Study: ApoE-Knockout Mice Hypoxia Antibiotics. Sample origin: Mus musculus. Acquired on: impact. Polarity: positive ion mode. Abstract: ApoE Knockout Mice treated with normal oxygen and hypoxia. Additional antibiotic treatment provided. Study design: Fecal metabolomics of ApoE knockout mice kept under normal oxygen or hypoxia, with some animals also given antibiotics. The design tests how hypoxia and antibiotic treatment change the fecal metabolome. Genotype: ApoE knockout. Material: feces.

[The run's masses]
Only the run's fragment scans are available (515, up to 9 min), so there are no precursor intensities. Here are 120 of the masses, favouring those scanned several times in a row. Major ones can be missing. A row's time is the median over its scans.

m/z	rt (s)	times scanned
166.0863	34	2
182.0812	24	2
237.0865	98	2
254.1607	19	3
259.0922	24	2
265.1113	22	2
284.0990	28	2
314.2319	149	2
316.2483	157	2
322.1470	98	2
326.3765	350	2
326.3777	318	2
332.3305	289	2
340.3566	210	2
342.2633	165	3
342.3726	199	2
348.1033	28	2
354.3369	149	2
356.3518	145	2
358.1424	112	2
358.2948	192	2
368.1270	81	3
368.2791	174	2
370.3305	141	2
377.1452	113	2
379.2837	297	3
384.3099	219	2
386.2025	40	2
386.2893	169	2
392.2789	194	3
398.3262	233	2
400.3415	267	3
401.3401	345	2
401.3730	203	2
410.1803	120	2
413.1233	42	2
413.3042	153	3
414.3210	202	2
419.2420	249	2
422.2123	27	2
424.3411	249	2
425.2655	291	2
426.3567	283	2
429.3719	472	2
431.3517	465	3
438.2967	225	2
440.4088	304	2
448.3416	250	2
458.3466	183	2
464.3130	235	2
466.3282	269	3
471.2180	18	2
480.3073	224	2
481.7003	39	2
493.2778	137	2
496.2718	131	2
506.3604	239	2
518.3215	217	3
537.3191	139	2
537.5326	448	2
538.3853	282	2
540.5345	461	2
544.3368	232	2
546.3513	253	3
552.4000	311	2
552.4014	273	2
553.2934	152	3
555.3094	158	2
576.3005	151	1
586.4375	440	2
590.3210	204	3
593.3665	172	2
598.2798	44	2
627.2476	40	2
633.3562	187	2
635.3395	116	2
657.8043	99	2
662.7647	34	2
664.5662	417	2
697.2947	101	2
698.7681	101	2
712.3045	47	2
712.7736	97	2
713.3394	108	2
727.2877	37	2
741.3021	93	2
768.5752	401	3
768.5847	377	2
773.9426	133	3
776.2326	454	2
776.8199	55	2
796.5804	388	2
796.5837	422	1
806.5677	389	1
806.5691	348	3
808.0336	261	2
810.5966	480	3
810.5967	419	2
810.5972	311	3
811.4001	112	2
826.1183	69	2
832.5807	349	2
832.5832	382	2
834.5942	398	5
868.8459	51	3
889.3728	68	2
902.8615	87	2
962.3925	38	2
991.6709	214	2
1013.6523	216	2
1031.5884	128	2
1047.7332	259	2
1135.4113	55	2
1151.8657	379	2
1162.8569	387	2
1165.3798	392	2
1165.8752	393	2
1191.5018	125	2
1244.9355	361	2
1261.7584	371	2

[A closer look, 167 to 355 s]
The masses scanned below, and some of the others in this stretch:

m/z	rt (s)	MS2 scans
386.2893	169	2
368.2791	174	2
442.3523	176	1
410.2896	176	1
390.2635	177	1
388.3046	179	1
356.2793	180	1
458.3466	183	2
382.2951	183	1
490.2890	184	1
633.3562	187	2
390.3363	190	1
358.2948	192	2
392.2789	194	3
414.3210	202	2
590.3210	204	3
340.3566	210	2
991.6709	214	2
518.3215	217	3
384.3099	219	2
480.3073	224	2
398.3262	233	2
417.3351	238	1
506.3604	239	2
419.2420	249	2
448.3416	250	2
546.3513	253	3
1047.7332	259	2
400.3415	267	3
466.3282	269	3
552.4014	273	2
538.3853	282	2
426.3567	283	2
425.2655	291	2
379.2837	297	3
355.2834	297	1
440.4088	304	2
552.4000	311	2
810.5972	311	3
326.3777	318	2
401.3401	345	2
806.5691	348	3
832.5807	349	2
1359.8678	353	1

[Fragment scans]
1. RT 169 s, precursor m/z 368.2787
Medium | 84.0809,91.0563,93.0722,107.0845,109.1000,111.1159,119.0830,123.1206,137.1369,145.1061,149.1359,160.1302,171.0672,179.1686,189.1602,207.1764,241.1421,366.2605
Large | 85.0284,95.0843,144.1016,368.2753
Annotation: The ion is C21H38NO4+. (p = 0.96). Likely class: Fatty Acyls.
Annotated peaks:
- 84.0809 = C5H10N+
- 85.0284 = C4H5O2+
- 95.0843 = C7H11+
- 107.0845 = C8H11+
- 109.1000 = C8H13+
- 111.1159 = C8H15+
- 144.1016 = C7H14NO2+
- 241.1421 = C13H21O4+ (C8H17N lost)
- 368.2753 = C21H38NO4+ (precursor)

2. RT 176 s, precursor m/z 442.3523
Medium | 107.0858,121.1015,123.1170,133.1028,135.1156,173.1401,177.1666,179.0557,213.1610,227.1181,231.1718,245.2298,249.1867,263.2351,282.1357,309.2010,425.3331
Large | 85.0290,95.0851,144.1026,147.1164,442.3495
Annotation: CAR 18:1;O, C25H47NO5, [M+H]+; acylcarnitine by its class-specific fragments. Only the carbons, unsaturation and extra oxygens of the chain are known.
Annotated peaks:
- 85.0290 = C4H5O2+
- 95.0851 = C7H11+
- 107.0858 = C8H11+
- 121.1015 = C9H13+
- 123.1170 = C9H15+
- 135.1156 = C10H15+
- 147.1164 = C11H15+
- 263.2351 = C18H31O+ (C7H17NO4 lost)
- 442.3495 = C25H48NO5+ (precursor)

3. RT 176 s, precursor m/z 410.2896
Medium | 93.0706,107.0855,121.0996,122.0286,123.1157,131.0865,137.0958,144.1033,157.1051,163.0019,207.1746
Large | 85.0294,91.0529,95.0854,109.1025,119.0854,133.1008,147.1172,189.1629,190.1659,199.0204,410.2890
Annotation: The ion is C23H40NO5+. (p = 0.98).
Annotated peaks:
- 91.0529 = C7H7+
- 95.0854 = C7H11+
- 107.0855 = C8H11+
- 119.0854 = C9H11+
- 123.1157 = C9H15+
- 133.1008 = C10H13+
- 137.0958 = C9H13O+
- 147.1172 = C11H15+
- 189.1629 = C14H21+
- 207.1746 = C14H23O+
- 410.2890 = C23H40NO5+ (precursor)

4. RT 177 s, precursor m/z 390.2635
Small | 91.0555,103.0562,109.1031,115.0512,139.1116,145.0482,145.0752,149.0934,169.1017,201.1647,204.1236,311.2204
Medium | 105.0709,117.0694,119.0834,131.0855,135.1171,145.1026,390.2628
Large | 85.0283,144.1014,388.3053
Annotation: The ion is C23H36NO4+. (p = 0.96).
Annotated peaks:
- 85.0283 = C4H5O2+
- 117.0694 = C9H9+
- 131.0855 = C10H11+
- 135.1171 = C10H15+
- 139.1116 = C9H15O+
- 144.1014 = C7H14NO2+
- 145.0482 = C6H9O4+
- 311.2204 = C18H31O4+ (C5H5N lost)
- 390.2628 = C23H36NO4+ (precursor)

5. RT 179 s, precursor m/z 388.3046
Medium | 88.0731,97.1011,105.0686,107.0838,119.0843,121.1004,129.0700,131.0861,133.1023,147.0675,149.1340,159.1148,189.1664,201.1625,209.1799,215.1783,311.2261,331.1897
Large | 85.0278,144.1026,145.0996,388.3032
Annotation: Fragments are those of a acylcarnitine. Mass fits CAR 14:0;O, C21H41NO5, as [M+H]+. Only the carbons, unsaturation and extra oxygens of the chain are known.
Annotated peaks:
- 85.0278 = C4H5O2+
- 97.1011 = C7H13+
- 105.0686 = C8H9+
- 119.0843 = C9H11+
- 121.1004 = C9H13+
- 129.0700 = C10H9+
- 147.0675 = C9H9NO+•
- 201.1625 = C15H21+
- 388.3032 = C21H42NO5+ (precursor)

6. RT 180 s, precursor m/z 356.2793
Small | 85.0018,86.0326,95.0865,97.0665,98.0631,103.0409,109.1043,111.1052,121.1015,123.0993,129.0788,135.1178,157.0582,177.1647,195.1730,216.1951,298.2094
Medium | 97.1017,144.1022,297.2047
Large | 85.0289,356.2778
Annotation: Fragments are those of a acylcarnitine. Mass fits CAR 13:1, C20H37NO4, as [M+H]+. Double-bond position and branching are not determined.
Annotated peaks:
- 85.0289 = C4H5O2+
- 97.1017 = C7H13+
- 121.1015 = C9H13+
- 144.1022 = C7H14NO2+
- 195.1730 = C13H23O+ (C7H15NO3 lost)
- 216.1951 = C12H26NO2+ (C8H12O2 lost)
- 297.2047 = C17H29O4+ (C3H9N lost)
- 356.2778 = C20H38NO4+ (precursor)

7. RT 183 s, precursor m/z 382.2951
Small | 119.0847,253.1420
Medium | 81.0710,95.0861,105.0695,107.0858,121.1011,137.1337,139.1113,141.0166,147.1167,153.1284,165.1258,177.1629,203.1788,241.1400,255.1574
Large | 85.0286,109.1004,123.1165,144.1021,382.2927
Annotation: The ion is C22H40NO4+. (p = 1.00).
Annotated peaks:
- 85.0286 = C4H5O2+
- 95.0861 = C7H11+
- 105.0695 = C8H9+
- 107.0858 = C8H11+
- 109.1004 = C8H13+
- 119.0847 = C9H11+
- 121.1011 = C9H13+
- 123.1165 = C9H15+
- 139.1113 = C9H15O+
- 144.1021 = C7H14NO2+
- 147.1167 = C11H15+
- 165.1258 = C11H17O+
- 177.1629 = C13H21+
- 203.1788 = C15H23+ (C7H17NO4 lost)
- 253.1420 = C14H21O4+ (C8H19N lost)
- 255.1574 = C14H23O4+ (C8H17N lost)
- 382.2927 = C22H40NO4+ (precursor)

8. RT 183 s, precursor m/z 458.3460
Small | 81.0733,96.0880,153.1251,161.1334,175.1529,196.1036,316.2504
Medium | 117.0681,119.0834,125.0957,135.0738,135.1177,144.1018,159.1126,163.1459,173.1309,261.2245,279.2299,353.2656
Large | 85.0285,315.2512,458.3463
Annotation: Fragments are those of a acylcarnitine. Mass fits CAR 18:1;O2, C25H47NO6, as [M+H]+.
Annotated peaks:
- 85.0285 = C4H5O2+
- 125.0957 = C8H13O+
- 144.1018 = C7H14NO2+
- 173.1309 = C13H17+
- 279.2299 = C18H31O2+ (C7H17NO4 lost)
- 315.2512 = C18H35O4+ (C7H13NO2 lost)
- 353.2656 = C21H37O4+ (C4H11NO2 lost)
- 458.3463 = C25H48NO6+ (precursor)

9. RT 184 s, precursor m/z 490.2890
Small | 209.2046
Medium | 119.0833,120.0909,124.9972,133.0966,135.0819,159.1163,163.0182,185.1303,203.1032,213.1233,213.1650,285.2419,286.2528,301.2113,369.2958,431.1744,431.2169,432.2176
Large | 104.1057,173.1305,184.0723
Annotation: The ion is C22H46NNaO7P+. (p = 0.91). Likely class: Glycerophospholipids.
Annotated peaks:
- 104.1057 = C5H14NO+
- 159.1163 = C12H15+
- 285.2419 = C17H33O3+
- 286.2528 = C20H32N+
- 369.2958 = C20H42NaO4+ (C2H4NO3P lost)
- 431.2169 = C19H37NaO7P+ (C3H9N lost)

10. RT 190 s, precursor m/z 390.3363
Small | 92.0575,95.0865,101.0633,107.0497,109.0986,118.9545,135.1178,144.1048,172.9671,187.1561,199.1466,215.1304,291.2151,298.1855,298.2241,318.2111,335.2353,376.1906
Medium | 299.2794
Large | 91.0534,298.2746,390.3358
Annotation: Best ion formula, uncertain: C25H44NO2+. (p = 0.80).
Annotated peaks:
- 91.0534 = C7H7+
- 107.0497 = C7H7O+
- 199.1466 = C15H19+
- 298.2746 = C18H36NO2+ (C7H8 lost)
- 390.3358 = C25H44NO2+ (precursor)
Candidates for C25H44NO2 [M]+, with the chance of each:
- benzyl-dimethyl-(2-oxo-2-tetradecoxyethyl)azanium, CCCCCCCCCCCCCCOC(=O)C[N+](C)(C)Cc1ccccc1 (0.14)
- benzyl-bis(2-hydroxyethyl)-tetradec-13-enylazanium, C=CCCCCCCCCCCCC[N+](CCO)(CCO)Cc1ccccc1 (0.13)
- other (0.73)

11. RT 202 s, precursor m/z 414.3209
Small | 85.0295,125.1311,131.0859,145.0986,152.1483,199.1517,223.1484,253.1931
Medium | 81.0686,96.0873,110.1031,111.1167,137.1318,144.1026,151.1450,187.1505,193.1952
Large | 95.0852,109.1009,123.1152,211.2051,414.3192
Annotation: The ion is C23H44NO5+. (p = 0.99).
Annotated peaks:
- 81.0686 = C6H9+
- 95.0852 = C7H11+
- 109.1009 = C8H13+
- 111.1167 = C8H15+
- 125.1311 = C9H17+
- 131.0859 = C10H11+
- 137.1318 = C10H17+
- 193.1952 = C14H25+
- 211.2051 = C14H27O+
- 223.1484 = C17H19+
- 414.3192 = C23H44NO5+ (precursor)

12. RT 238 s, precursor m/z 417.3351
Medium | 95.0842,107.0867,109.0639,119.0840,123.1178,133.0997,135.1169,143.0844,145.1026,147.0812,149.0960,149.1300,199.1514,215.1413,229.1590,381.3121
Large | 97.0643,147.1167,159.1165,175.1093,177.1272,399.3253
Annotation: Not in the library, but it fragments like 7alpha-Hydroxy-4-cholesten-3-one (CC(C)CCCC(C)C1CCC2C3C(O)C=C4CC(=O)CCC4(C)C3CCC12C) offset by +15.9949 = +O. Formula C27H44O3, [M+H]+. Likely change: an extra oxygen (hydroxylated or oxidized form). Treat the relationship as a lead only.
Annotated peaks:
- 95.0842 = C7H11+
- 97.0643 = C6H9O+
- 109.0639 = C7H9O+
- 133.0997 = C10H13+
- 135.1169 = C10H15+
- 143.0844 = C11H11+
- 147.1167 = C11H15+
- 149.0960 = C10H13O+
- 159.1165 = C12H15+
- 177.1272 = C12H17O+
- 215.1413 = C15H19O+
- 229.1590 = C16H21O+ (C11H24O2 lost)
- 381.3121 = C27H41O+ (2 H2O lost)
- 399.3253 = C27H43O2+ (H2O lost)

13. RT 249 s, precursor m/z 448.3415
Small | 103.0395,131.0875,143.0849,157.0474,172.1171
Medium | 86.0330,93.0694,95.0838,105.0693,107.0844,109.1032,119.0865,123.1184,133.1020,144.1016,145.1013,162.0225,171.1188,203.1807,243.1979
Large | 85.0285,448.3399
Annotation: Fragments are those of a acylcarnitine. Mass fits CAR 20:4, C27H45NO4, as [M+H]+. Double-bond position and branching are not determined.
Annotated peaks:
- 85.0285 = C4H5O2+
- 93.0694 = C7H9+
- 103.0395 = C4H7O3+
- 105.0693 = C8H9+
- 107.0844 = C8H11+
- 143.0849 = C11H11+
- 144.1016 = C7H14NO2+
- 145.1013 = C11H13+
- 243.1979 = C17H25N+•
- 448.3399 = C27H46NO4+ (precursor)

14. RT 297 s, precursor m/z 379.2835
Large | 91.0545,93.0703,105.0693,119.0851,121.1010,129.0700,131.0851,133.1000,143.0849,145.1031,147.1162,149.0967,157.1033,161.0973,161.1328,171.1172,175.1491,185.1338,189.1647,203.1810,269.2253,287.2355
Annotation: The ion is C23H39O4+. (p = 0.97).
Annotated peaks:
- 91.0545 = C7H7+
- 93.0703 = C7H9+
- 105.0693 = C8H9+
- 119.0851 = C9H11+
- 121.1010 = C9H13+
- 129.0700 = C10H9+
- 131.0851 = C10H11+
- 133.1000 = C10H13+
- 143.0849 = C11H11+
- 147.1162 = C11H15+
- 161.1328 = C12H17+
- 171.1172 = C13H15+
- 269.2253 = C20H29+
- 287.2355 = C20H31O+ (C3H8O3 lost)

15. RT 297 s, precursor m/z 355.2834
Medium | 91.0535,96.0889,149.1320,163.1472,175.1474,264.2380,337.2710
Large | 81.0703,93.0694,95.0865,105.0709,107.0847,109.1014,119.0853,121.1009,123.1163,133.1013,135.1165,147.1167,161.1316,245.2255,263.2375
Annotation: The ion is C21H39O4+. (p = 1.00).
Annotated peaks:
- 81.0703 = C6H9+
- 91.0535 = C7H7+
- 93.0694 = C7H9+
- 107.0847 = C8H11+
- 109.1014 = C8H13+
- 119.0853 = C9H11+
- 121.1009 = C9H13+
- 123.1163 = C9H15+
- 133.1013 = C10H13+
- 135.1165 = C10H15+
- 147.1167 = C11H15+
- 149.1320 = C11H17+
- 161.1316 = C12H17+
- 163.1472 = C12H19+ (C9H20O4 lost)
- 175.1474 = C13H19+
- 245.2255 = C18H29+
- 263.2375 = C18H31O+ (C3H8O3 lost)
- 337.2710 = C21H37O3+ (H2O lost)

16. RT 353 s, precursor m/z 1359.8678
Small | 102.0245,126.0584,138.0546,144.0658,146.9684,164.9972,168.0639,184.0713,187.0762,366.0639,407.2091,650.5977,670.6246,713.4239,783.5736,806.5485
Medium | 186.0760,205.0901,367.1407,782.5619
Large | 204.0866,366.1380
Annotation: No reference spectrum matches. No confident formula. Small ions: 144.0658 C6H10NO3+, 138.0546 C7H8NO2+.

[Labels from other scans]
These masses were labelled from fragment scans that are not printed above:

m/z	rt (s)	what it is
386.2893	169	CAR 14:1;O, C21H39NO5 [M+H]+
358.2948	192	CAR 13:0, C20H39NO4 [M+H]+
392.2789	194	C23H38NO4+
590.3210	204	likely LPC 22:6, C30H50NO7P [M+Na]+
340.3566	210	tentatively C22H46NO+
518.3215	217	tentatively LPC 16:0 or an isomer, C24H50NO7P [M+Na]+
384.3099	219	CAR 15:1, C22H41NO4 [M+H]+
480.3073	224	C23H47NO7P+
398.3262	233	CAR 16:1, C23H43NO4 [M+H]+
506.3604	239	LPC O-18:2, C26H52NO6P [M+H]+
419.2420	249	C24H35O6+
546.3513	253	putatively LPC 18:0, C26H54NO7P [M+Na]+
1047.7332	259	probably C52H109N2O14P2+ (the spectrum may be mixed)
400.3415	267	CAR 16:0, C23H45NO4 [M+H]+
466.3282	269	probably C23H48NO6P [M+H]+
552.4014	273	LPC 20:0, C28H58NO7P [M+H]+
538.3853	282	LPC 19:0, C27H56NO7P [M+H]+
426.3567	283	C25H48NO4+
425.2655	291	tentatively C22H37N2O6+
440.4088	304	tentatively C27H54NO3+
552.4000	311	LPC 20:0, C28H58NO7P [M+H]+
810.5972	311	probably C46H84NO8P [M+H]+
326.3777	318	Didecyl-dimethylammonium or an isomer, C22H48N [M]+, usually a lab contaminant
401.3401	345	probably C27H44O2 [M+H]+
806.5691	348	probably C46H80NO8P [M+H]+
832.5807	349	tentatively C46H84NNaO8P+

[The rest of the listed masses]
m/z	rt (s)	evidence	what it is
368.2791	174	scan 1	C21H38NO4+
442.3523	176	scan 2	CAR 18:1;O, C25H47NO5 [M+H]+
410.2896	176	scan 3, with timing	C23H40NO5+, though it may just be [M+Na]+ of the molecule that gives 388.3046 (CAR 14:0;O)
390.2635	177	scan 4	C23H36NO4+
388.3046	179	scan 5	CAR 14:0;O, C21H41NO5 [M+H]+
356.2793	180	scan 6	CAR 13:1, C20H37NO4 [M+H]+
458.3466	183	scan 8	CAR 18:1;O2, C25H47NO6 [M+H]+
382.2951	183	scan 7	C22H40NO4+
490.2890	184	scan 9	C22H46NNaO7P+
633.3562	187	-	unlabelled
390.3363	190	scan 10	tentatively C25H44NO2+
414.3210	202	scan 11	C23H44NO5+
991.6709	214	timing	probably [2M+H]+ of the molecule that gives 518.3215 (tentatively LPC 16:0 or an isomer)
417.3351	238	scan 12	probably C27H44O3 [M+H]+
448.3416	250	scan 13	CAR 20:4, C27H45NO4 [M+H]+
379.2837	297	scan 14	C23H39O4+
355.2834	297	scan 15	C21H39O4+
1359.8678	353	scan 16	unlabelled

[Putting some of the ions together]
- At 217 s, 2 masses probably come from one molecule, tentatively LPC 16:0 or an isomer (C24H50NO7P): 518.3215 [M+Na]+ and 991.6709 [2M+H]+.